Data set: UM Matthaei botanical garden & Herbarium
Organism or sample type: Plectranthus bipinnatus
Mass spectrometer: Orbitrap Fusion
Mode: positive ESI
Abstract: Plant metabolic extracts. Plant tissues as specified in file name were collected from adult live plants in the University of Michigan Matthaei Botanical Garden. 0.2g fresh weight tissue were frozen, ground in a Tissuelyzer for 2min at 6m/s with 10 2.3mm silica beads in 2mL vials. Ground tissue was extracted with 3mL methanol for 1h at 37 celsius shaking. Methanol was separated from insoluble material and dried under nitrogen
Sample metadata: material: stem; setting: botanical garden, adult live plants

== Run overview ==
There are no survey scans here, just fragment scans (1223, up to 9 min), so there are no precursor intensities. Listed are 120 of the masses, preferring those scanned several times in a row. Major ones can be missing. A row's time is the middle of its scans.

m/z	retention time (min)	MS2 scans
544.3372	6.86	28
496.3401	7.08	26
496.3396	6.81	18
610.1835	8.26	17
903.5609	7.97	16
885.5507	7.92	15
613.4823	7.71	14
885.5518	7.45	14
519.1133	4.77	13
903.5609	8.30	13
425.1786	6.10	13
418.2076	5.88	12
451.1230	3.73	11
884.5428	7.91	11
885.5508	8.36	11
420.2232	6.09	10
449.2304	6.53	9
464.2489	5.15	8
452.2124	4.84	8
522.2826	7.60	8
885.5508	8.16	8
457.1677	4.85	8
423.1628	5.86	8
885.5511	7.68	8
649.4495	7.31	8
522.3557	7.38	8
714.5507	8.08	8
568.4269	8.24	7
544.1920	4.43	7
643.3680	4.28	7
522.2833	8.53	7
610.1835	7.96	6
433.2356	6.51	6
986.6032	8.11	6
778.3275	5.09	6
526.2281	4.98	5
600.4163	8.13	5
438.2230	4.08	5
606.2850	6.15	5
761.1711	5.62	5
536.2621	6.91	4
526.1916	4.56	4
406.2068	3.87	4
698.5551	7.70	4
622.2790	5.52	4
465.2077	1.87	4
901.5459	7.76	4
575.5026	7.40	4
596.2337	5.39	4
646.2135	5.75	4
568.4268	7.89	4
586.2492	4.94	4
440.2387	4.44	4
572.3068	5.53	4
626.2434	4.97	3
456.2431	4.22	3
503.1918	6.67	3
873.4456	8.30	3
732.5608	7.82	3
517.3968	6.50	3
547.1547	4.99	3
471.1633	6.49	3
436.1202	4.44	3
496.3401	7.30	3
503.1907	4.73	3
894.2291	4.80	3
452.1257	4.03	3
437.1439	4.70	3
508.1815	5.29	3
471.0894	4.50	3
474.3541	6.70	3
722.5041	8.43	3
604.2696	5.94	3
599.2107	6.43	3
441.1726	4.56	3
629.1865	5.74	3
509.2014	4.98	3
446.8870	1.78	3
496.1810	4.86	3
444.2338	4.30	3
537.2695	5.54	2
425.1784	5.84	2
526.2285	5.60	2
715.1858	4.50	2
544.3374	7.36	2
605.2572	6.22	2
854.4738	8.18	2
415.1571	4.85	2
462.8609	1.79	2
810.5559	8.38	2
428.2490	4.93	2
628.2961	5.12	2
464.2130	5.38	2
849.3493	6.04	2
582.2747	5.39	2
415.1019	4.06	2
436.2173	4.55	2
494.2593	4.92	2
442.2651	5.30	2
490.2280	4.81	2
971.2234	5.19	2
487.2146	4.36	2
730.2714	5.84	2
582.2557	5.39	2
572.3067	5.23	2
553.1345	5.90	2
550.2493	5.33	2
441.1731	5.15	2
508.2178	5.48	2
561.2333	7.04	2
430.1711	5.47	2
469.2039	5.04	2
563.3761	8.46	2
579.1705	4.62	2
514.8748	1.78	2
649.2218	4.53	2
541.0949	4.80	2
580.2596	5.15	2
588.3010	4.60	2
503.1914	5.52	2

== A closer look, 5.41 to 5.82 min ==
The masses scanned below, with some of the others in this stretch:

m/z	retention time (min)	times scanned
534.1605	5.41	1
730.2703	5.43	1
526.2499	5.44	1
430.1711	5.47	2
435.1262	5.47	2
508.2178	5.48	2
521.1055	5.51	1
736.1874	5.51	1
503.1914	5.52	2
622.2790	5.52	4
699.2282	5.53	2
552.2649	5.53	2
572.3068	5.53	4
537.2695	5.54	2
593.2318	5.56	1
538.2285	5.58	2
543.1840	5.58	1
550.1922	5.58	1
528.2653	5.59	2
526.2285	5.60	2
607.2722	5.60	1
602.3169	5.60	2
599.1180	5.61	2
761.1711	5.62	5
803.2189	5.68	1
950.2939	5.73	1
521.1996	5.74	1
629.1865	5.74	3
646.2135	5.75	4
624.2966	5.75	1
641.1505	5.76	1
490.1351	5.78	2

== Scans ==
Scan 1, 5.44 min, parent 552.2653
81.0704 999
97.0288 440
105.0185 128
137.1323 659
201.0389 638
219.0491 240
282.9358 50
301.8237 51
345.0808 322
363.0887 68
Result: Likely formula C24H38O13 ([M+NH4]+, ion C24H42NO13+). Class: Fatty Acyls.
Annotated peaks: 81.0704 C6H9+; 97.0288 C5H5O2+; 105.0185 C3H5O4+; 137.1323 C10H17+; 201.0389 C8H9O6+; 219.0491 C8H11O7+

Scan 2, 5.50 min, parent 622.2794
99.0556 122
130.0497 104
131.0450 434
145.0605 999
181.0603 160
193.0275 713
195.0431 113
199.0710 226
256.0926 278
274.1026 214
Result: Low-mass fragments fit 145.0605 C5H9N2O3+, 130.0497 C5H8NO3+, 99.0556 C4H7N2O+. Formula candidates: C30H44N3O9S+ 0.20. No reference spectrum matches.

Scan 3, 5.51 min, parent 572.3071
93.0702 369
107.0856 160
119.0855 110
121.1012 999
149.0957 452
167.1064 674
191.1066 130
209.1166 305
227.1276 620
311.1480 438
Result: Likely formula C28H42O11 ([M+NH4]+, ion C28H46NO11+).
Annotated peaks: 93.0702 C7H9+; 107.0856 C8H11+; 119.0855 C9H11+; 121.1012 C9H13+; 149.0957 C10H13O+; 167.1064 C10H15O2+; 191.1066 C12H15O2+; 209.1166 C12H17O3+; 227.1276 C12H19O4+; 311.1480 C16H23O6+

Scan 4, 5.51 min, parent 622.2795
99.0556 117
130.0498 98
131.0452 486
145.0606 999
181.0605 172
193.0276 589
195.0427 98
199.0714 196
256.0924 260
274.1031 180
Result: Low-mass fragments fit 145.0606 C5H9N2O3+, 130.0498 C5H8NO3+, 99.0556 C4H7N2O+. Formula: undetermined. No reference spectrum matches.

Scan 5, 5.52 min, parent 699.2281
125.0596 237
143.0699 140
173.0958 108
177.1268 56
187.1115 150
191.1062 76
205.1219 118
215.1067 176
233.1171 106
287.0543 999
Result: Formula candidates: C35H39O15+ 0.80. The first would be C35H38O15 as [M+H]+. If C35H39O15+: assigned ions: 287.0543 C15H11O6+, 233.1171 C14H17O3+, 215.1067 C14H15O2+, 205.1219 C13H17O2+, 191.1062 C12H15O2+, 187.1115 C13H15O+, 177.1268 C12H17O+, 173.0958 C12H13O+, 143.0699 C7H11O3+, 125.0596 C7H9O2+. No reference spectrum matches.

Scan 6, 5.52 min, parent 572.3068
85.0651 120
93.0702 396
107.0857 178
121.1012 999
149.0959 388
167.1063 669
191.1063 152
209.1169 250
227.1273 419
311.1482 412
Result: Likely formula C28H42O11 ([M+NH4]+, ion C28H46NO11+).
Annotated peaks: 85.0651 C5H9O+; 93.0702 C7H9+; 107.0857 C8H11+; 121.1012 C9H13+; 149.0959 C10H13O+; 167.1063 C10H15O2+; 191.1063 C12H15O2+; 209.1169 C12H17O3+; 227.1273 C12H19O4+; 311.1482 C16H23O6+

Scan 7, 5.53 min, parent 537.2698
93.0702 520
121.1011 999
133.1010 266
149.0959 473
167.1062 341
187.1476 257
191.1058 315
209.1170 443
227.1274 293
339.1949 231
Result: The ion is C28H41O10+.
Annotated peaks: 93.0702 C7H9+; 121.1011 C9H13+; 133.1010 C10H13+; 149.0959 C10H13O+; 167.1062 C10H15O2+; 187.1476 C14H19+; 191.1058 C12H15O2+; 209.1170 C12H17O3+; 227.1274 C12H19O4+; 339.1949 C22H27O3+

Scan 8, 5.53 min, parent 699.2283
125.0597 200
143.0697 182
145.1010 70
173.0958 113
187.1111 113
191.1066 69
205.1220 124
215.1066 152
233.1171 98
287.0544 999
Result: Formula candidates: C35H39O15+ 0.80. The first would be C35H38O15 as [M+H]+. If C35H39O15+: peaks explained: 287.0544 C15H11O6+, 233.1171 C14H17O3+, 215.1066 C14H15O2+, 205.1220 C13H17O2+, 191.1066 C12H15O2+, 187.1111 C13H15O+, 173.0958 C12H13O+, 145.1010 C11H13+, 143.0697 C7H11O3+, 125.0597 C7H9O2+. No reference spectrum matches.

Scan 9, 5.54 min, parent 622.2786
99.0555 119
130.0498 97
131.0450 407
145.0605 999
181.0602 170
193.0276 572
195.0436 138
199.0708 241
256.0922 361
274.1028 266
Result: Low-mass fragments fit 145.0605 C5H9N2O3+, 130.0498 C5H8NO3+, 99.0555 C4H7N2O+. Formula candidates: C30H44N3O9S+ 0.17. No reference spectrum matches.

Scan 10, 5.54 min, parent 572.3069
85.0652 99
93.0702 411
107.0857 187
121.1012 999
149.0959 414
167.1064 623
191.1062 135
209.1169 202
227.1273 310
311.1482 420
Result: Likely formula C28H42O11 ([M+NH4]+, ion C28H46NO11+). Class: Saccharolipids.
Annotated peaks: 85.0652 C5H9O+; 93.0702 C7H9+; 107.0857 C8H11+; 121.1012 C9H13+; 149.0959 C10H13O+; 167.1064 C10H15O2+; 191.1062 C12H15O2+; 209.1169 C12H17O3+; 227.1273 C12H19O4+; 311.1482 C16H23O6+
Possible structures for C28H42O11 [M+NH4]+ (probability): CC(C)(O)C1CC=C(C(=O)OCC2OC(OCCC=CCC3C(=O)CCC3CC(=O)O)C(O)C(O)C2O)CC1, p=0.44; something else, p=0.56

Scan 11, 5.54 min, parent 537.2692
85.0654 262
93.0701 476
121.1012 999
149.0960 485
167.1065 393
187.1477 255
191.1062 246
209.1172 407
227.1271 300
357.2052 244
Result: The ion is C28H41O10+.
Annotated peaks: 85.0654 C5H9O+; 93.0701 C7H9+; 121.1012 C9H13+; 149.0960 C10H13O+; 167.1065 C10H15O2+; 187.1477 C14H19+; 191.1062 C12H15O2+; 209.1172 C12H17O3+; 227.1271 C12H19O4+; 357.2052 C22H29O4+

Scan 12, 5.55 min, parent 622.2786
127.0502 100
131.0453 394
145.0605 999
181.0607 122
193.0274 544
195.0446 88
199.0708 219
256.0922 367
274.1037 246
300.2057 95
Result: Low-mass fragments fit 145.0605 C5H9N2O3+, 127.0502 C5H7N2O2+. Formula: undetermined. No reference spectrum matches.

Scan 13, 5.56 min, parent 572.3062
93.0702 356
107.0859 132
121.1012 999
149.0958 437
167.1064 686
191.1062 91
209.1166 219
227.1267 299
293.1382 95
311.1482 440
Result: Likely formula C28H42O11 ([M+NH4]+, ion C28H46NO11+).
Annotated peaks: 93.0702 C7H9+; 107.0859 C8H11+; 121.1012 C9H13+; 149.0958 C10H13O+; 167.1064 C10H15O2+; 191.1062 C12H15O2+; 209.1166 C12H17O3+; 227.1267 C12H19O4+; 293.1382 C16H21O5+; 311.1482 C16H23O6+

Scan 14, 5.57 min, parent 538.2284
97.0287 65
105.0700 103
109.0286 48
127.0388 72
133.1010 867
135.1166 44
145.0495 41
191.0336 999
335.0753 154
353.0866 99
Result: Likely formula C26H32O11 ([M+NH4]+, ion C26H36NO11+).
Annotated peaks: 97.0287 C5H5O2+; 105.0700 C8H9+; 109.0286 C6H5O2+; 127.0388 C6H7O3+; 133.1010 C10H13+; 135.1166 C10H15+; 145.0495 C6H9O4+; 191.0336 C10H7O4+; 335.0753 C16H15O8+; 353.0866 C16H17O9+

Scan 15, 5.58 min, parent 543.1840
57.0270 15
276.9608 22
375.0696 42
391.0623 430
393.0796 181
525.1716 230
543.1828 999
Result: Comes out with scan 14, and the two masses fit one molecule, C26H32O11, as [M+NH4]+ there and [M+Na]+ here. So this ion is probably C26H32NaO11+.
Annotated peaks: 375.0696 C18H15O9+; 391.0623 C16H16NaO10+; 393.0796 C16H18NaO10+; 525.1716 C26H30NaO10+ (loss of H2O); 543.1828 C26H32NaO11+ precursor

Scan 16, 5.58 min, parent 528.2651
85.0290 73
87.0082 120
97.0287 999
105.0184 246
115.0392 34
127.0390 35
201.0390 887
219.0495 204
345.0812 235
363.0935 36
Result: Likely formula C22H38O13 ([M+NH4]+, ion C22H42NO13+).
Annotated peaks: 85.0290 C4H5O2+; 87.0082 C3H3O3+; 97.0287 C5H5O2+; 105.0184 C3H5O4+; 201.0390 C8H9O6+; 219.0495 C8H11O7+

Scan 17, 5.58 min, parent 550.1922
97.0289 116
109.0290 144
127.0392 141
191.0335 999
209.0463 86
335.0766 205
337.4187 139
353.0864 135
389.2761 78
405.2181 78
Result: Tentative composition C26H32NO12+.
Annotated peaks: 97.0289 C5H5O2+; 109.0290 C6H5O2+; 127.0392 C6H7O3+; 191.0335 C10H7O4+; 335.0766 C16H15O8+; 353.0864 C16H17O9+

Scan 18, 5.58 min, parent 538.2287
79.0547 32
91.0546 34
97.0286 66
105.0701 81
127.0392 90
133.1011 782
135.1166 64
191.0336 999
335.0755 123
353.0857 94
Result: Likely formula C26H32O11 ([M+NH4]+, ion C26H36NO11+).
Annotated peaks: 97.0286 C5H5O2+; 105.0701 C8H9+; 127.0392 C6H7O3+; 133.1011 C10H13+; 135.1166 C10H15+; 191.0336 C10H7O4+; 335.0755 C16H15O8+; 353.0857 C16H17O9+

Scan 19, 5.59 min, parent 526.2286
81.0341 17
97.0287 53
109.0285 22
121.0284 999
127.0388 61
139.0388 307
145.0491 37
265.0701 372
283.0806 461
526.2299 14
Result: Likely formula C25H32O11 ([M+NH4]+, ion C25H36NO11+). Class: Fatty Acyls.
Annotated peaks: 97.0287 C5H5O2+; 121.0284 C7H5O2+; 127.0388 C6H7O3+; 139.0388 C7H7O3+; 265.0701 C13H13O6+; 283.0806 C13H15O7+; 526.2299 C25H36NO11+ precursor
Possible structures for C25H32O11 [M+NH4]+ (probability): O=C(O)CC1CCC(=O)C1CC=CCCOC1OC(COC(=O)c2ccc(O)cc2)C(O)C(O)C1O (in silico), p=0.19; something else, p=0.81

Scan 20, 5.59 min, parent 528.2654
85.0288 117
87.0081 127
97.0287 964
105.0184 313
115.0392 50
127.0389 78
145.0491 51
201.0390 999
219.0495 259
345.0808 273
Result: Likely formula C22H38O13 ([M+NH4]+, ion C22H42NO13+).
Annotated peaks: 85.0288 C4H5O2+; 87.0081 C3H3O3+; 97.0287 C5H5O2+; 105.0184 C3H5O4+; 115.0392 C5H7O3+; 127.0389 C6H7O3+; 145.0491 C6H9O4+; 201.0390 C8H9O6+; 219.0495 C8H11O7+

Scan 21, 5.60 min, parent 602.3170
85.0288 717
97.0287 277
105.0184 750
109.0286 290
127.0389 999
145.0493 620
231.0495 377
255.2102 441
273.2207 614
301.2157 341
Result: Likely formula C29H44O12 ([M+NH4]+, ion C29H48NO12+).
Annotated peaks: 85.0288 C4H5O2+; 97.0287 C5H5O2+; 105.0184 C3H5O4+; 109.0286 C6H5O2+; 127.0389 C6H7O3+; 145.0493 C6H9O4+; 231.0495 C9H11O7+; 255.2102 C19H27+; 273.2207 C19H29O+; 301.2157 C20H29O2+

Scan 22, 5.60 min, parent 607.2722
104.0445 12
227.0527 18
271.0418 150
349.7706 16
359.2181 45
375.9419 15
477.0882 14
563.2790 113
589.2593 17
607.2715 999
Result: Elutes with scan 21, and the two masses fit one molecule, C29H44O12, as [M+NH4]+ there and [M+Na]+ here. That would make the ion C29H44NaO12+.
Annotated peaks: 227.0527 C8H12NaO6+; 271.0418 C9H12NaO8+; 359.2181 C20H32NaO4+; 607.2715 C29H44NaO12+ precursor

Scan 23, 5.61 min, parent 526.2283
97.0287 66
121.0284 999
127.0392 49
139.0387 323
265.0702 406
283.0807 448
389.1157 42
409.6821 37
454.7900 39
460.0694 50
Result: Likely formula C25H32O11 ([M+NH4]+, ion C25H36NO11+). Class: Fatty Acyls.
Annotated peaks: 97.0287 C5H5O2+; 121.0284 C7H5O2+; 127.0392 C6H7O3+; 139.0387 C7H7O3+; 265.0702 C13H13O6+; 283.0807 C13H15O7+
Possible structures for C25H32O11 [M+NH4]+ (probability): O=C(O)CC1CCC(=O)C1CC=CCCOC1OC(COC(=O)c2ccc(O)cc2)C(O)C(O)C1O (in silico), p=0.19; something else, p=0.81

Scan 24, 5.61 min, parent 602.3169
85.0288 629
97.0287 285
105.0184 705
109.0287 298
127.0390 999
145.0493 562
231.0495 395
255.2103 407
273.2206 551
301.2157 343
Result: Likely formula C29H44O12 ([M+NH4]+, ion C29H48NO12+).
Annotated peaks: 85.0288 C4H5O2+; 97.0287 C5H5O2+; 105.0184 C3H5O4+; 109.0287 C6H5O2+; 127.0390 C6H7O3+; 145.0493 C6H9O4+; 231.0495 C9H11O7+; 255.2103 C19H27+; 273.2206 C19H29O+; 301.2157 C20H29O2+

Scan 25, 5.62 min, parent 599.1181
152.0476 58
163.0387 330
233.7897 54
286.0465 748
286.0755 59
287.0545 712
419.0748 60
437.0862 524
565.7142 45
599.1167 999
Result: Tentative composition C32H23O12+.
Annotated peaks: 163.0387 C9H7O3+; 286.0465 C15H10O6+•; 287.0545 C15H11O6+; 419.0748 C23H15O8+; 437.0862 C23H17O9+; 599.1167 C32H23O12+ precursor

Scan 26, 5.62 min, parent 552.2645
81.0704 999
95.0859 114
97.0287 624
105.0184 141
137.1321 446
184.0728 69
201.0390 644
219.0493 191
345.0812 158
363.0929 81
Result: Likely formula C24H38O13 ([M+NH4]+, ion C24H42NO13+). Class: Fatty Acyls.
Annotated peaks: 81.0704 C6H9+; 95.0859 C7H11+; 97.0287 C5H5O2+; 105.0184 C3H5O4+; 137.1321 C10H17+; 201.0390 C8H9O6+; 219.0493 C8H11O7+; 363.0929 C14H19O11+

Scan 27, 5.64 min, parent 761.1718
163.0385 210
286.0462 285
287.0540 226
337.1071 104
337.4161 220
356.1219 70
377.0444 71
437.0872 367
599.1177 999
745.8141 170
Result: Tentative composition C38H33O17+. Another ion of the same compound would help confirm this.
Annotated peaks: 163.0385 C9H7O3+; 286.0462 C15H10O6+•; 287.0540 C15H11O6+; 337.1071 C20H17O5+; 437.0872 C23H17O9+; 599.1177 C32H23O12+

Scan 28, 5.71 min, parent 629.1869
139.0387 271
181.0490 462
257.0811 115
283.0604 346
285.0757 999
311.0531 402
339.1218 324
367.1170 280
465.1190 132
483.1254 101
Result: Likely formula C31H32O14 ([M+H]+, ion C31H33O14+). A better scan would help confirm this.
Annotated peaks: 139.0387 C7H7O3+; 181.0490 C9H9O4+; 257.0811 C15H13O4+; 283.0604 C16H11O5+; 285.0757 C16H13O5+; 339.1218 C20H19O5+; 367.1170 C21H19O6+; 465.1190 C25H21O9+

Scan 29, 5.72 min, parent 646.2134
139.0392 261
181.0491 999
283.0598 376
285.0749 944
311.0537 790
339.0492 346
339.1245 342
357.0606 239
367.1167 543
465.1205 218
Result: Elutes with scan 28, and together they fit one molecule, C31H32O14, as [M+H]+ there and [M+NH4]+ here. That would make the ion C31H36NO14+.
Annotated peaks: 139.0392 C7H7O3+; 181.0491 C9H9O4+; 283.0598 C16H11O5+; 285.0749 C16H13O5+; 339.0492 C18H11O7+; 339.1245 C23H17NO2+•; 357.0606 C18H13O8+; 367.1167 C21H19O6+; 465.1205 C28H19NO6+•

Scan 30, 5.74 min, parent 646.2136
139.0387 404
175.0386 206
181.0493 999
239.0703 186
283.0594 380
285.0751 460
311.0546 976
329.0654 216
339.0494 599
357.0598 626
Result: Elutes with scan 28, and the two masses fit one molecule, C31H32O14, as [M+H]+ there and [M+NH4]+ here. That would make the ion C31H36NO14+.
Annotated peaks: 139.0387 C7H7O3+; 175.0386 C10H7O3+; 181.0493 C9H9O4+; 239.0703 C15H11O3+; 283.0594 C16H11O5+; 285.0751 C16H13O5+; 311.0546 C17H11O6+; 329.0654 C17H13O7+; 339.0494 C18H11O7+; 357.0598 C18H13O8+

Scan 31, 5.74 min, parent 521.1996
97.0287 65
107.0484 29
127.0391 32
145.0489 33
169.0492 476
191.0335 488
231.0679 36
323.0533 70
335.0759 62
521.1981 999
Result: Tentative composition C24H34NaO11+.
Annotated peaks: 97.0287 C5H5O2+; 107.0484 C7H7O+; 127.0391 C6H7O3+; 145.0489 C6H9O4+; 169.0492 C8H9O4+; 191.0335 C10H7O4+; 335.0759 C16H15O8+; 521.1981 C24H34NaO11+ precursor
Possible structures for C24H34O11 [M+Na]+ (probability): Iridodial glucoside tetraacetate, CC(=O)OCC1OC(OC2OC=C(C)C3CCC(C)C23)C(OC(C)=O)C(OC(C)=O)C1OC(C)=O, p=0.39; something else, p=0.61

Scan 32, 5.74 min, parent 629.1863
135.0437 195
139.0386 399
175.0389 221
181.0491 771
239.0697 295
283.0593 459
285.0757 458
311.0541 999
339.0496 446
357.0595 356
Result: Likely formula C31H32O14 ([M+H]+, ion C31H33O14+).
Annotated peaks: 135.0437 C8H7O2+; 139.0386 C7H7O3+; 175.0389 C10H7O3+; 181.0491 C9H9O4+; 239.0697 C15H11O3+; 283.0593 C16H11O5+; 285.0757 C16H13O5+; 311.0541 C17H11O6+; 339.0496 C18H11O7+; 357.0595 C18H13O8+

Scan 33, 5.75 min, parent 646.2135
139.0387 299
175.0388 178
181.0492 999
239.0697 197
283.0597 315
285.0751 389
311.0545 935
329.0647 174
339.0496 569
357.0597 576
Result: Elutes with scan 28, and together they fit one molecule, C31H32O14, as [M+H]+ there and [M+NH4]+ here. So this ion is probably C31H36NO14+.
Annotated peaks: 139.0387 C7H7O3+; 175.0388 C10H7O3+; 181.0492 C9H9O4+; 239.0697 C15H11O3+; 283.0597 C16H11O5+; 285.0751 C16H13O5+; 311.0545 C17H11O6+; 329.0647 C17H13O7+; 339.0496 C18H11O7+; 357.0597 C18H13O8+

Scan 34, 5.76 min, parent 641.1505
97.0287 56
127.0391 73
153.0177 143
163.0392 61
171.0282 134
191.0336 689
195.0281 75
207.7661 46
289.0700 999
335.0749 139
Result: Formula candidates: C31H29O15+ 0.86. The first would be C31H28O15 as [M+H]+. If C31H29O15+: assigned ions: 335.0749 C16H15O8+, 289.0700 C15H13O6+, 195.0281 C9H7O5+, 191.0336 C10H7O4+, 171.0282 C7H7O5+, 163.0392 C9H7O3+, 153.0177 C7H5O4+, 127.0391 C6H7O3+, 97.0287 C5H5O2+. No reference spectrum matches.

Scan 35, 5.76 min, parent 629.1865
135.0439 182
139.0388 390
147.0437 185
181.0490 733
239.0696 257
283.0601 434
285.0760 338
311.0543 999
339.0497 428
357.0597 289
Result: Likely formula C31H32O14 ([M+H]+, ion C31H33O14+).
Annotated peaks: 135.0439 C8H7O2+; 139.0388 C7H7O3+; 147.0437 C9H7O2+; 181.0490 C9H9O4+; 239.0696 C15H11O3+; 283.0601 C16H11O5+; 285.0760 C16H13O5+; 311.0543 C17H11O6+; 339.0497 C18H11O7+; 357.0597 C18H13O8+

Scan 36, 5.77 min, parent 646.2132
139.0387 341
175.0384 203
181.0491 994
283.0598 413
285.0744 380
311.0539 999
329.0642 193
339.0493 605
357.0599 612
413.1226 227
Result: Comes out with scan 28, and the two masses fit one molecule, C31H32O14, as [M+H]+ there and [M+NH4]+ here. The ion is then C31H36NO14+.
Annotated peaks: 139.0387 C7H7O3+; 175.0384 C10H7O3+; 181.0491 C9H9O4+; 283.0598 C16H11O5+; 311.0539 C17H11O6+; 339.0493 C18H11O7+; 357.0599 C18H13O8+; 413.1226 C22H21O8+

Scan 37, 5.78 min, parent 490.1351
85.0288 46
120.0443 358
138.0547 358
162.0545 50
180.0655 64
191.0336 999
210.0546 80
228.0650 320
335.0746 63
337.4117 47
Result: Low-mass fragments fit 138.0547 C7H8NO2+. Formula candidates: C18H29NNaO11S+ 0.20. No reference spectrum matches.

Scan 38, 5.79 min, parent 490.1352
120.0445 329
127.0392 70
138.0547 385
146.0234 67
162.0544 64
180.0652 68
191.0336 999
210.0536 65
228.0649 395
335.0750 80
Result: Low-mass fragments fit 138.0547 C7H8NO2+, 127.0392 C6H7O3+. Formula candidates: C23H24NO11+ 0.30. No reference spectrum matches.

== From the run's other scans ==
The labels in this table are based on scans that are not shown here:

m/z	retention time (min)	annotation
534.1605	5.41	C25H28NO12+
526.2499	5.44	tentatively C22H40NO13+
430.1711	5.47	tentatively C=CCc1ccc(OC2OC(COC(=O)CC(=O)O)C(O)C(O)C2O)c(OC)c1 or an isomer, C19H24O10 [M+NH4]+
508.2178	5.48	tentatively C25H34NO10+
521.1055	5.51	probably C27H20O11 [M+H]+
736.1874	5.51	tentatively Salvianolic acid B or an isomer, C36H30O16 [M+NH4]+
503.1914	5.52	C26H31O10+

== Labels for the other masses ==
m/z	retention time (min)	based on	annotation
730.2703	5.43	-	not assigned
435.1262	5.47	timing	probably [M+Na]+ of the molecule that gives 430.1711 (C19H24O10)
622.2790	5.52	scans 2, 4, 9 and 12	not assigned
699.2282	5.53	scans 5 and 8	not assigned
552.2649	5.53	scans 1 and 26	probably C24H38O13 [M+NH4]+
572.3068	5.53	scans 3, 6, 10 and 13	probably C28H42O11 [M+NH4]+
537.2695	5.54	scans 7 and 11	C28H41O10+
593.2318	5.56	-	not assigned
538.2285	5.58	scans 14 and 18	probably C26H32O11 [M+NH4]+
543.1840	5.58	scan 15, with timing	probably [M+Na]+ of the molecule that gives 538.2285 (C26H32O11)
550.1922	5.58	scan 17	tentatively C26H32NO12+
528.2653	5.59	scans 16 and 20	probably C22H38O13 [M+NH4]+
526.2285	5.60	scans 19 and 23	probably C25H32O11 [M+NH4]+
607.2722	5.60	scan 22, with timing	probably [M+Na]+ of the molecule that gives 602.3169 (C29H44O12)
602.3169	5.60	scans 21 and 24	probably C29H44O12 [M+NH4]+
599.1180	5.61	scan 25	tentatively C32H23O12+
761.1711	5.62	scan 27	tentatively C38H33O17+
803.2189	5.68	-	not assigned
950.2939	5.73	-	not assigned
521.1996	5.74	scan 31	tentatively C24H34NaO11+
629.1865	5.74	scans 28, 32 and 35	probably C31H32O14 [M+H]+
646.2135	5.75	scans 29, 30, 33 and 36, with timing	probably [M+NH4]+ of the molecule that gives 629.1865 (C31H32O14)
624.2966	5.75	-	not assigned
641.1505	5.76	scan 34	not assigned
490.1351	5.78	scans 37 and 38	not assigned

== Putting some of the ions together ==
- At 5.47 min, 2 masses probably come from one molecule, tentatively C=CCc1ccc(OC2OC(COC(=O)CC(=O)O)C(O)C(O)C2O)c(OC)c1 or an isomer (C19H24O10): 430.1711 [M+NH4]+ and 435.1262 [M+Na]+.
- At 5.58 min, 2 masses probably come from one molecule, C26H32O11: 538.2285 [M+NH4]+ and 543.1840 [M+Na]+.
- At 5.60 min, 2 masses probably come from one molecule, C29H44O12: 602.3169 [M+NH4]+ and 607.2722 [M+Na]+.
- At 5.74 min, 2 masses probably come from one molecule, C31H32O14: 629.1865 [M+H]+ and 646.2135 [M+NH4]+.